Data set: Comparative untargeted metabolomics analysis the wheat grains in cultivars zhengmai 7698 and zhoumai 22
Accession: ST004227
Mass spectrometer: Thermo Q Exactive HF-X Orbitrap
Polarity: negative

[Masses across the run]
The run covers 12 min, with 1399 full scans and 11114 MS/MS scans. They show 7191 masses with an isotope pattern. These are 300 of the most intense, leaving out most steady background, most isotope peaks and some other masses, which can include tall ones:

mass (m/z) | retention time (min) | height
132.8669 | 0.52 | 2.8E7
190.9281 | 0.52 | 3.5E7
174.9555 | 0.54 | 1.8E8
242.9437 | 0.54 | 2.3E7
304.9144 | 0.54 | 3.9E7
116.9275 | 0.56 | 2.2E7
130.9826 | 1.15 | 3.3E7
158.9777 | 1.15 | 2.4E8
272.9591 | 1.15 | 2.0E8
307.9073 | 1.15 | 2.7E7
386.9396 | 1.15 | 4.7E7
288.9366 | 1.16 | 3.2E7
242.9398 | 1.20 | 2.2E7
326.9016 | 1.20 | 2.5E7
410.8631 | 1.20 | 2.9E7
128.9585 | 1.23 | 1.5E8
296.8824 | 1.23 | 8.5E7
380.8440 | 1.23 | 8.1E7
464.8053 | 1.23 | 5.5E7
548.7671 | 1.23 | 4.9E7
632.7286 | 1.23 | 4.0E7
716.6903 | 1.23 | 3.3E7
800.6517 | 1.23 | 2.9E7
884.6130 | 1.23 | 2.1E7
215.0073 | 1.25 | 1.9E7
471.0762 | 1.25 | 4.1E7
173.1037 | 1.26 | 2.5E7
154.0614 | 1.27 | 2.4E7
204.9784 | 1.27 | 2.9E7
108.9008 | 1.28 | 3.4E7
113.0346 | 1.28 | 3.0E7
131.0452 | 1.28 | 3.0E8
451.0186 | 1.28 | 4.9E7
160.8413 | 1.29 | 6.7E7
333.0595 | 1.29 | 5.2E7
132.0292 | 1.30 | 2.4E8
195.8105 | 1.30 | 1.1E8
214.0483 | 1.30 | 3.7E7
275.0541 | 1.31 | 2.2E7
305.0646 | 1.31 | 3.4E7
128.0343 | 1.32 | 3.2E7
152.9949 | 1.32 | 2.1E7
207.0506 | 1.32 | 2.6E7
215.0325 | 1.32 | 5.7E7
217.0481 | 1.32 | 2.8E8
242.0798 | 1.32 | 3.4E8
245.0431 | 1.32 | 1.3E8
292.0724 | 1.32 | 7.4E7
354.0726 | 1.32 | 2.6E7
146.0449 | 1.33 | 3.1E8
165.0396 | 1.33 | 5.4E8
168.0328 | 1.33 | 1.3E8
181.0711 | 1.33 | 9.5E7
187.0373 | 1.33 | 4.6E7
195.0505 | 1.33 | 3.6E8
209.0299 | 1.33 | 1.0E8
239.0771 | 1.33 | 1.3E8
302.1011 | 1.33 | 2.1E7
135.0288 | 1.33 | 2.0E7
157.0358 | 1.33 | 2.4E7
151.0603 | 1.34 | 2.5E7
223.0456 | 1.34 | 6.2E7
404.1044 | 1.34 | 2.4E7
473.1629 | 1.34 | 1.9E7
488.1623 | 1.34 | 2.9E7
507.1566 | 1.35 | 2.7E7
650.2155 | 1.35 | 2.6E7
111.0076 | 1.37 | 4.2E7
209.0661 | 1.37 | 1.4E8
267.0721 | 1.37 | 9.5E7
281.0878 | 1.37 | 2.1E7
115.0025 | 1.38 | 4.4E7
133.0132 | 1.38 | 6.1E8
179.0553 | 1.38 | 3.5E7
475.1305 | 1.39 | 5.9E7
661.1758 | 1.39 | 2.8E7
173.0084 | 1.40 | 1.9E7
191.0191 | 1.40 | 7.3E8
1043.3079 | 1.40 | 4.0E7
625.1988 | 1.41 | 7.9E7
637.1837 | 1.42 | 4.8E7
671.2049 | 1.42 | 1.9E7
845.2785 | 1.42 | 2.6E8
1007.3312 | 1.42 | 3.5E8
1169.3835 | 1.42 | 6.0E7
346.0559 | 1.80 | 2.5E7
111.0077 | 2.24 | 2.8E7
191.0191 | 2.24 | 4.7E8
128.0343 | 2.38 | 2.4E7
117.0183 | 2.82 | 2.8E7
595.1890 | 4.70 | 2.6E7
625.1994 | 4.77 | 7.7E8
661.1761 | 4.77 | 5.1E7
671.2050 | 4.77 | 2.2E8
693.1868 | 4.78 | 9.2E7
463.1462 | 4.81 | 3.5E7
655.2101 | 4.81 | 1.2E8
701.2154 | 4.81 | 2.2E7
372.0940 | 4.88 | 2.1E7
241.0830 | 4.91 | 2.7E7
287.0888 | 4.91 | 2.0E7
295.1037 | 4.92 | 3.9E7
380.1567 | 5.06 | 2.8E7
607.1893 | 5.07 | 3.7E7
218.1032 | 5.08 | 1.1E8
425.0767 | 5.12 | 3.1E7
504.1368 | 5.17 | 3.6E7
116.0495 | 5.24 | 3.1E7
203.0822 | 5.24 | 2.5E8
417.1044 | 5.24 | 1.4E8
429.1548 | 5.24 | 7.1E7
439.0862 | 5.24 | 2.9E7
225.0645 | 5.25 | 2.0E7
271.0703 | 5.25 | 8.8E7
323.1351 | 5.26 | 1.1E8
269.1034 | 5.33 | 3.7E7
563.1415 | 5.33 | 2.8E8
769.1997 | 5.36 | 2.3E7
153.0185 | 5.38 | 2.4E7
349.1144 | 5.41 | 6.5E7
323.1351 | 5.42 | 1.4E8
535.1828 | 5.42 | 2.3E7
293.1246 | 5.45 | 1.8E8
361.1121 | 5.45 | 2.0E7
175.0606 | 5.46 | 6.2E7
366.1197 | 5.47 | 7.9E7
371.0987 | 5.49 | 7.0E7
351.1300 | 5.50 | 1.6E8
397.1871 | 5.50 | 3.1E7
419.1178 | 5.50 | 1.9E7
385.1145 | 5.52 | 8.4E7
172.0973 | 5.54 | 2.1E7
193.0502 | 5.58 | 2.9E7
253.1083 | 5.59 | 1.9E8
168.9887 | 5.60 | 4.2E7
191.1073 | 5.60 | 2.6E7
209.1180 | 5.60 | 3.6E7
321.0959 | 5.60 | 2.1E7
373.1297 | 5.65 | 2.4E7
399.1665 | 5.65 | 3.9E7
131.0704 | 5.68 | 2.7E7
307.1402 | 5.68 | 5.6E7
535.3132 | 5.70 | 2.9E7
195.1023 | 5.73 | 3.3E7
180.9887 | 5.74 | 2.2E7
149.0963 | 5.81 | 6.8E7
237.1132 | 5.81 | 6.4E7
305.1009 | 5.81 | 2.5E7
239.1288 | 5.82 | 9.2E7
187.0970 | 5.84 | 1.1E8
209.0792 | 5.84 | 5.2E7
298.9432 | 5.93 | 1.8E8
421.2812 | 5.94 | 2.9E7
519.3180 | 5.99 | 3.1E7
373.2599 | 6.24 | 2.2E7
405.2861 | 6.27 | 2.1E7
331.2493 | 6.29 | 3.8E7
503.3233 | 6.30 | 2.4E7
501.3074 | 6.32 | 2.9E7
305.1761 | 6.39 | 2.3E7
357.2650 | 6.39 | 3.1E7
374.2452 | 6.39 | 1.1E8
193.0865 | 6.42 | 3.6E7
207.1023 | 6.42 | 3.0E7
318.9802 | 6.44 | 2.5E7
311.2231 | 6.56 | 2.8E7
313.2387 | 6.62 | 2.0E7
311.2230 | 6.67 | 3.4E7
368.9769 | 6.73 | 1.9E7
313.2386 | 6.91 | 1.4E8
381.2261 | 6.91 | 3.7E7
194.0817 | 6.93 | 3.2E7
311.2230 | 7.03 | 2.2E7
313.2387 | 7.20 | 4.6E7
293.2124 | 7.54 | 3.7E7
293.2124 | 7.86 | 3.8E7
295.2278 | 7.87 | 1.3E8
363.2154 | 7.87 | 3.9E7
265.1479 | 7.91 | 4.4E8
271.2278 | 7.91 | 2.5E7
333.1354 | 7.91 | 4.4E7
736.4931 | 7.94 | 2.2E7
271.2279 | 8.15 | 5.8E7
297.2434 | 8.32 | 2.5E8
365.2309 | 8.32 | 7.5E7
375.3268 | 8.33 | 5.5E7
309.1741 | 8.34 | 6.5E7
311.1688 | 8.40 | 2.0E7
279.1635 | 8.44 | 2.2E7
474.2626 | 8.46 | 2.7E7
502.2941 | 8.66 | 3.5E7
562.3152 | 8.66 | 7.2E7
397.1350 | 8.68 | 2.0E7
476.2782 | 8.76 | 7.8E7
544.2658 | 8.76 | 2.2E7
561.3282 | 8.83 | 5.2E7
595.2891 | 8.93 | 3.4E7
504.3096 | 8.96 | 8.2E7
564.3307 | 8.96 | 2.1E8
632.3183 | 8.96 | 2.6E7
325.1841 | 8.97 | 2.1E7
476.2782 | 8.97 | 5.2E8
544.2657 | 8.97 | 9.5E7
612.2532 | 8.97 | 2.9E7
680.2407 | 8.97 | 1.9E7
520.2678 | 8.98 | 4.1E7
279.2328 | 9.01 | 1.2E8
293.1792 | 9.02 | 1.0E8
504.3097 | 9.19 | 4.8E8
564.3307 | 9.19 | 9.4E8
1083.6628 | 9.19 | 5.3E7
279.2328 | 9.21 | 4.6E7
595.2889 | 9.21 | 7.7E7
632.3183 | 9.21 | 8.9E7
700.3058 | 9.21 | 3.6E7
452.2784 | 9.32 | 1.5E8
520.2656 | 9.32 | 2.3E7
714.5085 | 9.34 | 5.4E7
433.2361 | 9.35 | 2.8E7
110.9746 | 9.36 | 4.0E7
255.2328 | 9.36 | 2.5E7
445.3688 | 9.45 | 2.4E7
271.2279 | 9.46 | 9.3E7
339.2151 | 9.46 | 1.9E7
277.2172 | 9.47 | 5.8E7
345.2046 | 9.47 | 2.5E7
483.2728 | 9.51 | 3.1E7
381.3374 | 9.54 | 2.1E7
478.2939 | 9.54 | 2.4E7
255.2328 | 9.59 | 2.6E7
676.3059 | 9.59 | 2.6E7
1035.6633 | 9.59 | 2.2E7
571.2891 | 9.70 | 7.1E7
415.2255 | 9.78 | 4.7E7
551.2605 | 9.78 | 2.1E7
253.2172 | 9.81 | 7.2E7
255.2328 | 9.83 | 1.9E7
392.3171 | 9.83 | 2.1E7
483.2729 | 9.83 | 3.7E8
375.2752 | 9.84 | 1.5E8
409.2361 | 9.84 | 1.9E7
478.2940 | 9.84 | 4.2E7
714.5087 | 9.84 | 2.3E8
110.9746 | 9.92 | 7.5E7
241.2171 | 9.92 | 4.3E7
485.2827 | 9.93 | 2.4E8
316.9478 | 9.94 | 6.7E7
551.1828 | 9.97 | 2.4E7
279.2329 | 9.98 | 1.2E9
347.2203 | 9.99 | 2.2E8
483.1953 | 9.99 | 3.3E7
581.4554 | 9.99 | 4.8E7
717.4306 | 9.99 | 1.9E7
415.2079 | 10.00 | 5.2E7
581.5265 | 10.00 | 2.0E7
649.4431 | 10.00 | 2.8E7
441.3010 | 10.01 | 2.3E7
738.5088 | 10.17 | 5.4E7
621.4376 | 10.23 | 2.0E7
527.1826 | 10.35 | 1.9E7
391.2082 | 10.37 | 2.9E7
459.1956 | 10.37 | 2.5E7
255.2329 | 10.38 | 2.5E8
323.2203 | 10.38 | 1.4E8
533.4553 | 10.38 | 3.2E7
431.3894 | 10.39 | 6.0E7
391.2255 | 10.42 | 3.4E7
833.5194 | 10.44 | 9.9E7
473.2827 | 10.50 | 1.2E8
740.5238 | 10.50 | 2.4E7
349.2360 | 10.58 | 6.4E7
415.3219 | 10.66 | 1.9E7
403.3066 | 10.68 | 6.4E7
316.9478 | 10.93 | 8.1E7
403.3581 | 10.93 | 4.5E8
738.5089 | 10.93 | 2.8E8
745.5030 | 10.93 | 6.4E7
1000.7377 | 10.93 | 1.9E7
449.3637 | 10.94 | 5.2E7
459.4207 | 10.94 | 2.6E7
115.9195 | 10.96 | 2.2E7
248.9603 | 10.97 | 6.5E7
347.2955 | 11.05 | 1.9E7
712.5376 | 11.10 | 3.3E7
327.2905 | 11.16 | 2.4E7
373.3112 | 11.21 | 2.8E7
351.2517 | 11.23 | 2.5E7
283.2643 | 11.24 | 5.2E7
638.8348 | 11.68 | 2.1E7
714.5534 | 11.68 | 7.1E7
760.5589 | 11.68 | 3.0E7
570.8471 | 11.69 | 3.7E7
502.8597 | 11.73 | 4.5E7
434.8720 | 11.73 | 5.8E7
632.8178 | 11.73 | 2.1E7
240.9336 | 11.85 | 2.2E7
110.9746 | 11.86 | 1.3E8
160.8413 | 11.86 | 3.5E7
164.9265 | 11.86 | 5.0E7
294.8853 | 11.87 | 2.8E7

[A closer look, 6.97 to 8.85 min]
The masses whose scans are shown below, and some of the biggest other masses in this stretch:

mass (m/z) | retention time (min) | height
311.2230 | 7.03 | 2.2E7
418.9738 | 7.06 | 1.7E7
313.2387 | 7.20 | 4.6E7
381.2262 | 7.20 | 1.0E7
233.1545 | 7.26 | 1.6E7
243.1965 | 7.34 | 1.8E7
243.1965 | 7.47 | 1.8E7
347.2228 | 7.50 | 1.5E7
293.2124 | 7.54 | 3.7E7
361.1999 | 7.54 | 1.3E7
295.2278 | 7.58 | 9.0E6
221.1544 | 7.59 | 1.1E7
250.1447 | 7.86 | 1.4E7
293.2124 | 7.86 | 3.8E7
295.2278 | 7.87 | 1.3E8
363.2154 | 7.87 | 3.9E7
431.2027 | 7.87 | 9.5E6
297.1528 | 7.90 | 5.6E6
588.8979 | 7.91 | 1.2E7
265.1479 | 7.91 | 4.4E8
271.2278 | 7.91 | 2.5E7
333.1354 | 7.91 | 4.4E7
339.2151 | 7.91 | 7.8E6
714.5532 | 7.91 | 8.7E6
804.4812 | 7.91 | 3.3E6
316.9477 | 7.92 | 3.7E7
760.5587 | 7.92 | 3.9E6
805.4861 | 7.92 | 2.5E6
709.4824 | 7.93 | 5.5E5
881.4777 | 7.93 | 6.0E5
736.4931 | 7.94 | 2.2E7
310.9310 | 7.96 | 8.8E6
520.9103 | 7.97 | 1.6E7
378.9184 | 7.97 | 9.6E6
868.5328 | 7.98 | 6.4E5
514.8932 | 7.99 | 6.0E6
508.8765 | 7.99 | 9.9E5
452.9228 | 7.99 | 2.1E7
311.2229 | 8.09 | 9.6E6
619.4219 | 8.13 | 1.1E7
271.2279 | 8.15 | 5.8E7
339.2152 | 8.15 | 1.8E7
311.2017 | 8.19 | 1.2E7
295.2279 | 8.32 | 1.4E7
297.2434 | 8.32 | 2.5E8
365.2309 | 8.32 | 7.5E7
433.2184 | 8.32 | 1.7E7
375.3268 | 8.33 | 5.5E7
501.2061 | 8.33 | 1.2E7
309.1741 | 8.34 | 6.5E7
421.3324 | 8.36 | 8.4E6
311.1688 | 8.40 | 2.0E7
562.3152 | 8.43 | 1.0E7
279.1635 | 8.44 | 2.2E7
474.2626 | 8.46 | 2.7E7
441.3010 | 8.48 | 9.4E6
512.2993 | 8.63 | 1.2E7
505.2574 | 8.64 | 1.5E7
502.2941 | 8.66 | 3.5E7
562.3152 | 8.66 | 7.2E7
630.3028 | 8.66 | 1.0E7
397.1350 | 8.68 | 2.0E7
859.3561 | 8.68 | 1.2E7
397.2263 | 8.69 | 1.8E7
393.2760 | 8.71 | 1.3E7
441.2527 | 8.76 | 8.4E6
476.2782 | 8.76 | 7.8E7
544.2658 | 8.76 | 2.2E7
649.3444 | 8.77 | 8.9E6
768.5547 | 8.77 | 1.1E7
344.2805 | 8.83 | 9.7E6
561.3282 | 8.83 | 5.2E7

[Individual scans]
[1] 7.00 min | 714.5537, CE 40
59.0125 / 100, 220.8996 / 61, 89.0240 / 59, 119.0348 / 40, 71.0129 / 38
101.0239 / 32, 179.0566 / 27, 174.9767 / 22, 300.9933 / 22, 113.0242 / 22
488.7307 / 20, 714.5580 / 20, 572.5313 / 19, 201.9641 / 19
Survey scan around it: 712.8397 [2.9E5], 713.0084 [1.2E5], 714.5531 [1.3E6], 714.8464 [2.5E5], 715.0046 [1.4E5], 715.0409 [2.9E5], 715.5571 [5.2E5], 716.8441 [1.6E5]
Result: Probably HexCer 34:1;O3, C40H77NO9, as [M-H]-. (p = 0.84).
Peak assignments:
59.0125 = C2H3O2-
71.0129 = C3H3O2-
89.0240 = C3H5O3-
101.0239 = C4H5O3-
113.0242 = C5H5O3-
119.0348 = C4H7O4-
179.0566 = C9H9NO3-•

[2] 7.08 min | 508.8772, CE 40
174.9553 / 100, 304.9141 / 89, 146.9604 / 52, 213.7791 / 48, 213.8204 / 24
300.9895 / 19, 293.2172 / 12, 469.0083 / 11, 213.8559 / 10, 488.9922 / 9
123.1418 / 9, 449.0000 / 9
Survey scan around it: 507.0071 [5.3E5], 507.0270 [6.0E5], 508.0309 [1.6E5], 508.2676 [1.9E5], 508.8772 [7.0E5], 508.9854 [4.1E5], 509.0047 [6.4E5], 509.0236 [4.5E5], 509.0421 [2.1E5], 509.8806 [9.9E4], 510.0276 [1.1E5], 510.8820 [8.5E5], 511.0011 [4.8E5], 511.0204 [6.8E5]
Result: Likely inorganic or metal-containing ion. (p = 0.80) The spectrum may be mixed.

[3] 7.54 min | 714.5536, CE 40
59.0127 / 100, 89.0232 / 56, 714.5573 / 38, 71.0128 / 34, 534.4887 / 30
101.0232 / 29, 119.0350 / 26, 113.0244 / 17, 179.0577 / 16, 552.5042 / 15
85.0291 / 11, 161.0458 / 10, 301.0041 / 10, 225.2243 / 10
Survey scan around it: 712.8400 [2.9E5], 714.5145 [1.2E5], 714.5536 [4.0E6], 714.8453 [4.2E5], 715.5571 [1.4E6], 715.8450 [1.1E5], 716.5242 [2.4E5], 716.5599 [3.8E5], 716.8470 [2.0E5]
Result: Likely formula C40H77NO9 ([M-H]-, ion C40H76NO9-). (p = 0.93).
Peak assignments:
59.0127 = C2H3O2-
71.0128 = C3H3O2-
85.0291 = C4H5O2-
89.0232 = C3H5O3-
101.0232 = C4H5O3-
113.0244 = C5H5O3-
119.0350 = C4H7O4-
179.0577 = C9H9NO3-•

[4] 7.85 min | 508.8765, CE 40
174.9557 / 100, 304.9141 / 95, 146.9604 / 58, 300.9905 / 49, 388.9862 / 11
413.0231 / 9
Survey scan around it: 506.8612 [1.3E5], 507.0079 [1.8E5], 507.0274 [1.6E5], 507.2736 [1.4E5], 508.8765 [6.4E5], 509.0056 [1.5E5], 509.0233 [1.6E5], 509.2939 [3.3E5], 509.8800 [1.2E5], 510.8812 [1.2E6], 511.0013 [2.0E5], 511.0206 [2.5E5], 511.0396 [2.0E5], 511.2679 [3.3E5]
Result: Likely inorganic or metal-containing ion. (p = 0.80) The spectrum may be mixed.

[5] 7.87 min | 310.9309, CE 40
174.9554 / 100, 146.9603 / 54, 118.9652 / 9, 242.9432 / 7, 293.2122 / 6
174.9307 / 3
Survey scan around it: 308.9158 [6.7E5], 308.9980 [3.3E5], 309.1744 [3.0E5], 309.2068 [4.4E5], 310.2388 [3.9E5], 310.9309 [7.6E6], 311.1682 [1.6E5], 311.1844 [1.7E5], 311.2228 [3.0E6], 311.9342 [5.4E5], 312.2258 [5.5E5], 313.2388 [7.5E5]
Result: Likely inorganic or metal-containing ion. (p = 0.80)

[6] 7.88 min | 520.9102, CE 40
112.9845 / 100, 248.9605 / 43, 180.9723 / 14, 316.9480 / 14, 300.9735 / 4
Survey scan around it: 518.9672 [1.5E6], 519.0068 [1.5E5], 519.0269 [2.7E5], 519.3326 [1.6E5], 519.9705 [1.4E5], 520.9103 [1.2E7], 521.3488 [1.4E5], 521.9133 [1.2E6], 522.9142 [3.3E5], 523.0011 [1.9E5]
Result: Likely inorganic or metal-containing ion. (p = 0.80)

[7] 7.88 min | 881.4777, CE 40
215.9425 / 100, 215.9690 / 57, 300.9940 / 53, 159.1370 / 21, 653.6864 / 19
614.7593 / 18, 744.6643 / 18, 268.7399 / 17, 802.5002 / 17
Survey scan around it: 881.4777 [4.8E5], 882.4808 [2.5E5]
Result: Tentative composition C44H73F3O12P-. This ion alone may not settle the call. (p = 0.66).
Peak assignments:
159.1370 = C9H19O2-
215.9425 = C4F3O5P-•

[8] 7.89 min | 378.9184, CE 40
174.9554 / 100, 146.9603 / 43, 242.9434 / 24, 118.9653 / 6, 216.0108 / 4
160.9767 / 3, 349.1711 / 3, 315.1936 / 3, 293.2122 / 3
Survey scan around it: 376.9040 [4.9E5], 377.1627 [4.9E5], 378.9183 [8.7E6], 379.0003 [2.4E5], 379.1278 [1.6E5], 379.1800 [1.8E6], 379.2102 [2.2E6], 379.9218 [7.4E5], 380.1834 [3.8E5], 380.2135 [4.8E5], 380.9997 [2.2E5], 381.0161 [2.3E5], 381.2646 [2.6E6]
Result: Likely inorganic or metal-containing ion. (p = 0.80)

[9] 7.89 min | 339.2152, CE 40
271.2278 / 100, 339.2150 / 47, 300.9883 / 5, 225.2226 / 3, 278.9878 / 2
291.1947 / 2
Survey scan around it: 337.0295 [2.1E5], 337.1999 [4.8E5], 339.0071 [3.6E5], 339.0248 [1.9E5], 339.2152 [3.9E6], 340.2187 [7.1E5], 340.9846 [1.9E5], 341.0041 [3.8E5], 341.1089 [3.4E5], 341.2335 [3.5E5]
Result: Composition C17H32NaO5-; not identified further. This ion alone may not settle the call.

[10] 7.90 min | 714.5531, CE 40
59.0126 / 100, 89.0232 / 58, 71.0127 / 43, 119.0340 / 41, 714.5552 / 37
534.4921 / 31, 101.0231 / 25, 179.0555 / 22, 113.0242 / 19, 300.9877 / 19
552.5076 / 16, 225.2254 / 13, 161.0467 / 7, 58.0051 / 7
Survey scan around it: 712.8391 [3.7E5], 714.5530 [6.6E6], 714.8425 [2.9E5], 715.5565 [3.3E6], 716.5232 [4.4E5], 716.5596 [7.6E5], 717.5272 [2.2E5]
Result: Composition C40H76NO9-; not identified further. (p = 0.93).
Peak assignments:
59.0126 = C2H3O2-
71.0127 = C3H3O2-
89.0232 = C3H5O3-
101.0231 = C4H5O3-
113.0242 = C5H5O3-
119.0340 = C4H7O4-
179.0555 = C6H11O6-
714.5552 = precursor

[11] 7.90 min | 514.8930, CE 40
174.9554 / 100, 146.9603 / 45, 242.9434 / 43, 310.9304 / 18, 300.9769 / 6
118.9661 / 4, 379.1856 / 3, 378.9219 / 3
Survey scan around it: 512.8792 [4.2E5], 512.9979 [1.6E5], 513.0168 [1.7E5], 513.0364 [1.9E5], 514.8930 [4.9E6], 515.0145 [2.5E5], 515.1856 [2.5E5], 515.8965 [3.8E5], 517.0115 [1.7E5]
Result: Likely inorganic or metal-containing ion. A better scan would help confirm this. (p = 0.78)

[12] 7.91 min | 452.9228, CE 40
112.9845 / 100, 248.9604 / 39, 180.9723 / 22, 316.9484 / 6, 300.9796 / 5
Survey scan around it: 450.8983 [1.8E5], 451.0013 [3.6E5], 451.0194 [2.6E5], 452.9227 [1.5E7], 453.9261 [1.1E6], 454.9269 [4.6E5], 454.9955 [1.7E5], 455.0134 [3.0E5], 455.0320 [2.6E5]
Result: Likely inorganic or metal-containing ion. (p = 0.80)

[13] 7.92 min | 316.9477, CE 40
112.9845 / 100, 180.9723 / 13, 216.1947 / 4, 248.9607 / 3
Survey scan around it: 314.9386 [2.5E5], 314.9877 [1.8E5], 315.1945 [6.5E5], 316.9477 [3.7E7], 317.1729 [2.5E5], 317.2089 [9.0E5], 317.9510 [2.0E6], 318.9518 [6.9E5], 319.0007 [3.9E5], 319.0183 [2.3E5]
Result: Reads as salt cluster ion (C5HO6F6Na2-). (p = 0.95)

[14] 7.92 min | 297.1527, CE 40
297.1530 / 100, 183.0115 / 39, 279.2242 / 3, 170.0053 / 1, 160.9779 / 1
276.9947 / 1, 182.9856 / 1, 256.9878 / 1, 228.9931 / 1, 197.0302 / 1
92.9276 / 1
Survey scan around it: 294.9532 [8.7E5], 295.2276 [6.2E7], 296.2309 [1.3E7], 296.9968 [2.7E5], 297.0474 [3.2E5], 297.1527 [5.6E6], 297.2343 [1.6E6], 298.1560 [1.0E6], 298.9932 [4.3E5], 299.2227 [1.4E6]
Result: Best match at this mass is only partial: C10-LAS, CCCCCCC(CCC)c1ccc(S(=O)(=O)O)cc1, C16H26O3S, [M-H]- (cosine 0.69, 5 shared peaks). Ranked ion formulas (unconfirmed): C16H25O3S-, score 0.33.

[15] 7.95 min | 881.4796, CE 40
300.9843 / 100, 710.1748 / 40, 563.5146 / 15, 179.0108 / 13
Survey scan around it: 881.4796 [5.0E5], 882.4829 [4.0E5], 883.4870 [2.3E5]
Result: Tentative composition C44H73F3O12P-.

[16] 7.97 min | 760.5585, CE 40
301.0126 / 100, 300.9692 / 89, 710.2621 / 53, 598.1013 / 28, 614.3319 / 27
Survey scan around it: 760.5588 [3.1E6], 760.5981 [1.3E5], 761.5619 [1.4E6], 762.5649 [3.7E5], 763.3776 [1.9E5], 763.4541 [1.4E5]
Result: This mass peaks at the same time as that of scan 1, and the two masses fit one molecule, C40H77NO9, as [M-H]- there and [M+HCOO]- here. The ion is then C41H78NO11-.

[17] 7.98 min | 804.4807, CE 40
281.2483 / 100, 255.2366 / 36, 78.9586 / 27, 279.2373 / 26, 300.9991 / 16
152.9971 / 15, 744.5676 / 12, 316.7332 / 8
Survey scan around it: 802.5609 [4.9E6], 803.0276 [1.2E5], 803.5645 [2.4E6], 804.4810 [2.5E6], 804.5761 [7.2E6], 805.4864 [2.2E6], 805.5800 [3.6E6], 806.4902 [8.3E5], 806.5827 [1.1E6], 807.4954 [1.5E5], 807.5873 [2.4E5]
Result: Tentative composition C42H72NNaO10P-. This ion alone may not settle the call. The spectrum may be mixed.

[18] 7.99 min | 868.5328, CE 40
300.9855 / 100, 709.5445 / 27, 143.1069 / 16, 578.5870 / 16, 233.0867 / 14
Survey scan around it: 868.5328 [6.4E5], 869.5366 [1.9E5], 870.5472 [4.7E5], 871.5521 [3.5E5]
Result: Tentative composition C44H80NNaO12P-. This ion alone may not settle the call. (p = 0.55).
Peak assignments:
143.1069 = C8H15O2-

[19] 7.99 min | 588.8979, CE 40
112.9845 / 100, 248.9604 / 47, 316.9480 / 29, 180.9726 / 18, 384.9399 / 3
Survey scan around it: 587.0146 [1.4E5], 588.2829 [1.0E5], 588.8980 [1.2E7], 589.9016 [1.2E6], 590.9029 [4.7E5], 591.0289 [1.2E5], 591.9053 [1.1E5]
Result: Likely inorganic or metal-containing ion. (p = 0.80)

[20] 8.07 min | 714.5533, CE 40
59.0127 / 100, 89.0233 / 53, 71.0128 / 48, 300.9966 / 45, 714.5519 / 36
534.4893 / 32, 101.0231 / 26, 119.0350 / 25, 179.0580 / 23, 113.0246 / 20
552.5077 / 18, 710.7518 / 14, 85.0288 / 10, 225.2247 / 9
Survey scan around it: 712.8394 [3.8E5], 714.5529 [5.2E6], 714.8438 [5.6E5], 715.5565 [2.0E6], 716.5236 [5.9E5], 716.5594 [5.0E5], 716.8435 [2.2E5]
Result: Composition C40H76NO9-; not identified further. (p = 0.93).
Peak assignments:
59.0127 = C2H3O2-
71.0128 = C3H3O2-
85.0288 = C4H5O2-
89.0233 = C3H5O3-
101.0231 = C4H5O3-
119.0350 = C4H7O4-
179.0580 = C9H9NO3-•
714.5519 = precursor

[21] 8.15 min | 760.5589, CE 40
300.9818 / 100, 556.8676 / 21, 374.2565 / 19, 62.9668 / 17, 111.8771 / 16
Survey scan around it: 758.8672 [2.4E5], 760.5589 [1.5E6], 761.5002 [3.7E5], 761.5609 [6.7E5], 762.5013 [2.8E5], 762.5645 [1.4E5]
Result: This mass peaks at the same time as that of scan 1, and the two masses fit one molecule, C40H77NO9, as [M-H]- there and [M+HCOO]- here. So this ion is probably C41H78NO11-.

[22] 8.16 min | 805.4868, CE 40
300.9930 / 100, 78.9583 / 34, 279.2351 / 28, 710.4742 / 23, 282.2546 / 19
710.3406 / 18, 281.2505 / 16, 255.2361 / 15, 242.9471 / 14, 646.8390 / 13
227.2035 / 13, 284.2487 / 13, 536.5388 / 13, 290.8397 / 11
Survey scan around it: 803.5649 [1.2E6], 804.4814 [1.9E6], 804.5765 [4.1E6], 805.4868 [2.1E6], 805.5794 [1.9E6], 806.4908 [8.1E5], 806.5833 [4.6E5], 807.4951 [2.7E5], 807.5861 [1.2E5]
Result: A weak lead: PI 32:2, C41H75O13P, [M-H]-. (p = 0.53).
Peak assignments:
78.9583 = O3P-
284.2487 = C21H32-•
300.9930 = C7H10O11P-

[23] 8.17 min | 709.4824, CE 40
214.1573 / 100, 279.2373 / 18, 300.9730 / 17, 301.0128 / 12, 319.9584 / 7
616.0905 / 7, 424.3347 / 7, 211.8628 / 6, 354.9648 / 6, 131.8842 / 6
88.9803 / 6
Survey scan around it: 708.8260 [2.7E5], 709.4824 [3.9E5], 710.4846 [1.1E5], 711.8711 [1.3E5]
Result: Tentative composition C40H70O8P-. This ion alone may not settle the call.

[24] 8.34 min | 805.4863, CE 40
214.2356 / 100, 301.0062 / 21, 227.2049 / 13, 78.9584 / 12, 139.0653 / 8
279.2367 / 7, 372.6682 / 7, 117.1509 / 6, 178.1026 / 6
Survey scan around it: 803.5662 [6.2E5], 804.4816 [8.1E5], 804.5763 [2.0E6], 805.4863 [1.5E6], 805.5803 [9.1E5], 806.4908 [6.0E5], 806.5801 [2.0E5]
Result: Tentative composition C41H74O13P-. Much of the strong signal is not assigned to this ion.

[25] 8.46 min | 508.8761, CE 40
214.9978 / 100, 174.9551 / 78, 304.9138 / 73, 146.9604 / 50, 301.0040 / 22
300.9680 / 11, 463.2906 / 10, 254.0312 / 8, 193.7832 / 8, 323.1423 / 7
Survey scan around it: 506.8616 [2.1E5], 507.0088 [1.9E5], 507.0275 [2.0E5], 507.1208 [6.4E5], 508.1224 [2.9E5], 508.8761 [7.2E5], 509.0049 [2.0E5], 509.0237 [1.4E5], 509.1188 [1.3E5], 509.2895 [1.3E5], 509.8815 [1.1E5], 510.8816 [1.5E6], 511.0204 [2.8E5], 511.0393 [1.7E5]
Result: Likely inorganic or metal-containing ion. (p = 0.80)

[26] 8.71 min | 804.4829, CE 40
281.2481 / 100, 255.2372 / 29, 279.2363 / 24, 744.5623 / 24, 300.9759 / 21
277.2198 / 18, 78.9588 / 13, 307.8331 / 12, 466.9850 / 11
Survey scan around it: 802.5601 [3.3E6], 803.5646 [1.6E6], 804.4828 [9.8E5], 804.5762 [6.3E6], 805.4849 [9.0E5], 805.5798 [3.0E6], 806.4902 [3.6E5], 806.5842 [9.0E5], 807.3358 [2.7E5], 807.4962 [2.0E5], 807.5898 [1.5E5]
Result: Tentative composition C42H72NNaO10P-. This ion alone may not settle the call. The spectrum may be mixed.

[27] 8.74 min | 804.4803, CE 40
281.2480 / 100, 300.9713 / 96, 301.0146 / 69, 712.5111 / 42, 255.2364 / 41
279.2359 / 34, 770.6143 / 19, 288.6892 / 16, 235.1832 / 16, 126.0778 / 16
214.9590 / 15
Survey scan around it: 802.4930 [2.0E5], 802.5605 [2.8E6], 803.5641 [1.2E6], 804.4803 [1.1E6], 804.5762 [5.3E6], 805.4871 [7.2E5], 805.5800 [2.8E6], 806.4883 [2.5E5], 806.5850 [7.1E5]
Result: Tentative composition C42H72NNaO10P-. This ion alone may not settle the call. The spectrum may be mixed.

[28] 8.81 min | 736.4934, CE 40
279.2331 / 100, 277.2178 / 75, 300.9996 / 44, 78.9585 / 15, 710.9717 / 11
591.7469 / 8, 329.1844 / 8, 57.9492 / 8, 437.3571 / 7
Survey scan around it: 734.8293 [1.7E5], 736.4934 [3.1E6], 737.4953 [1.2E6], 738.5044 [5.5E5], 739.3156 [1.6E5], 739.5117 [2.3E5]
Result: Composition C41H71NO8P-; not identified further. A better scan would help confirm this.

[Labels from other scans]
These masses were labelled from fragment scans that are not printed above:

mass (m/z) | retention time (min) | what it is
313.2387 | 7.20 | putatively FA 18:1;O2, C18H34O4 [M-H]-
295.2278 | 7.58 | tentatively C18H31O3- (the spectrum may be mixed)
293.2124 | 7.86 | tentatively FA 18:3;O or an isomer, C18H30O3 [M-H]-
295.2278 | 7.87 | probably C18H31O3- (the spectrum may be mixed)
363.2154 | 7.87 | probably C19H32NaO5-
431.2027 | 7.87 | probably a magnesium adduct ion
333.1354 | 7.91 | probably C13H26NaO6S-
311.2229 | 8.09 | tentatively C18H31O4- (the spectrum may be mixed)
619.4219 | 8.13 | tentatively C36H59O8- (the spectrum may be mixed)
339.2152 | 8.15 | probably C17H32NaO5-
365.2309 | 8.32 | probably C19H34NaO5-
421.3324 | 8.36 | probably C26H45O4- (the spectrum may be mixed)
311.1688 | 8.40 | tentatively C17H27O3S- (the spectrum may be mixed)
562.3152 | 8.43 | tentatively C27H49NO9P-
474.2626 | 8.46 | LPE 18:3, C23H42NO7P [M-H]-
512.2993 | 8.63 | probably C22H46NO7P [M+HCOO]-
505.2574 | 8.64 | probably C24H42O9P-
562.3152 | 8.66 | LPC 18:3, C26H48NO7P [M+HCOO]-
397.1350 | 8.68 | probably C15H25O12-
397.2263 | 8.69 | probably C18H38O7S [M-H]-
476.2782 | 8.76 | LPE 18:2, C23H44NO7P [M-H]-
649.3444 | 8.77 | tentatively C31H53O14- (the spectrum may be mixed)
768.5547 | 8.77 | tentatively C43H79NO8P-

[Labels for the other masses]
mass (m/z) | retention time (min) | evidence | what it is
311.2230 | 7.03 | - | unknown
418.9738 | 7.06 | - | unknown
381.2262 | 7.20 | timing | probably [M-H+HCOONa]- of the molecule that gives 313.2387 (putatively FA 18:1;O2)
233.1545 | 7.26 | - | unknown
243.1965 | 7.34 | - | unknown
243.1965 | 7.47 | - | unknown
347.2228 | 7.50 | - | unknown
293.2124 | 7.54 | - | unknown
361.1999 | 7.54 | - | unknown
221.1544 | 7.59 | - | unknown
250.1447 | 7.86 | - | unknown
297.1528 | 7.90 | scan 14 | unknown
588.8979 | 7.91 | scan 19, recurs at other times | probably an inorganic or metal-containing ion (perhaps background, or a peak's tail)
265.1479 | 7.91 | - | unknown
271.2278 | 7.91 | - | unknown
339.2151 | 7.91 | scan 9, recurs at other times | probably C17H32NaO5- (perhaps background, or a peak's tail)
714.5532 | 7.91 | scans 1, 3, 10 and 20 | likely HexCer 34:1;O3, C40H77NO9 [M-H]-
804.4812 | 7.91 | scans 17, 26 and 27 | tentatively C42H72NNaO10P- (the spectrum may be mixed)
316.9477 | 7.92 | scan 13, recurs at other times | probably a salt cluster ion (perhaps background, or a peak's tail)
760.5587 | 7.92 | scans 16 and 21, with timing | probably [M+HCOO]- of the molecule that gives 714.5532 (likely HexCer 34:1;O3)
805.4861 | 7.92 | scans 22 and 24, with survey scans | probably an isotope peak of 804.4812, and not the ion that its scan alone suggests
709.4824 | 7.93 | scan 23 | tentatively C40H70O8P-
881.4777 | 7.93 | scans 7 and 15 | tentatively C44H73F3O12P-
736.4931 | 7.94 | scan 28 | probably C41H71NO8P-
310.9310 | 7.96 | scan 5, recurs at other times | probably an inorganic or metal-containing ion (perhaps background, or a peak's tail)
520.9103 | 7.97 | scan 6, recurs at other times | probably an inorganic or metal-containing ion (perhaps background, or a peak's tail)
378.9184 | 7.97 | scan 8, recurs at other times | probably an inorganic or metal-containing ion (perhaps background, or a peak's tail)
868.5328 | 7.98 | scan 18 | tentatively C44H80NNaO12P-
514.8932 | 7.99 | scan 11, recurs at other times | probably an inorganic or metal-containing ion (perhaps background, or a peak's tail)
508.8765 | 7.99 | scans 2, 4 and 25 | probably an inorganic or metal-containing ion
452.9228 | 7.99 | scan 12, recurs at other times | probably an inorganic or metal-containing ion (perhaps background, or a peak's tail)
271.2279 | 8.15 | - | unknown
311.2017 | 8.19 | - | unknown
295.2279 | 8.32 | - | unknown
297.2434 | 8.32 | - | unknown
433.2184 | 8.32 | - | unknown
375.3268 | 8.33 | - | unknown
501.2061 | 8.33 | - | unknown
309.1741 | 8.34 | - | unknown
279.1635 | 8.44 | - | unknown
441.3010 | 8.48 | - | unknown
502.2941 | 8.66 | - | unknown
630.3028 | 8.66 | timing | probably [M+HCOO+HCOONa]- of the molecule that gives 562.3152 (LPC 18:3)
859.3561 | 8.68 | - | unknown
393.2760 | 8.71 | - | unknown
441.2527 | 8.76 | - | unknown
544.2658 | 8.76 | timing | probably [M-H+HCOONa]- of the molecule that gives 476.2782 (LPE 18:2)
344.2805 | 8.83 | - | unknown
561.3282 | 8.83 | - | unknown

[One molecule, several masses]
- At 7.20 min, 2 masses probably come from one molecule, putatively FA 18:1;O2 (C18H34O4): 313.2387 [M-H]- and 381.2262 [M-H+HCOONa]-.
- At 7.91 min, 2 masses probably come from one molecule, likely HexCer 34:1;O3 (C40H77NO9): 714.5532 [M-H]- and 760.5587 [M+HCOO]-.
- At 8.66 min, 2 masses probably come from one molecule, LPC 18:3 (C26H48NO7P): 562.3152 [M+HCOO]- and 630.3028 [M+HCOO+HCOONa]-.
- At 8.76 min, 2 masses probably come from one molecule, LPE 18:2 (C23H44NO7P): 476.2782 [M-H]- and 544.2658 [M-H+HCOONa]-.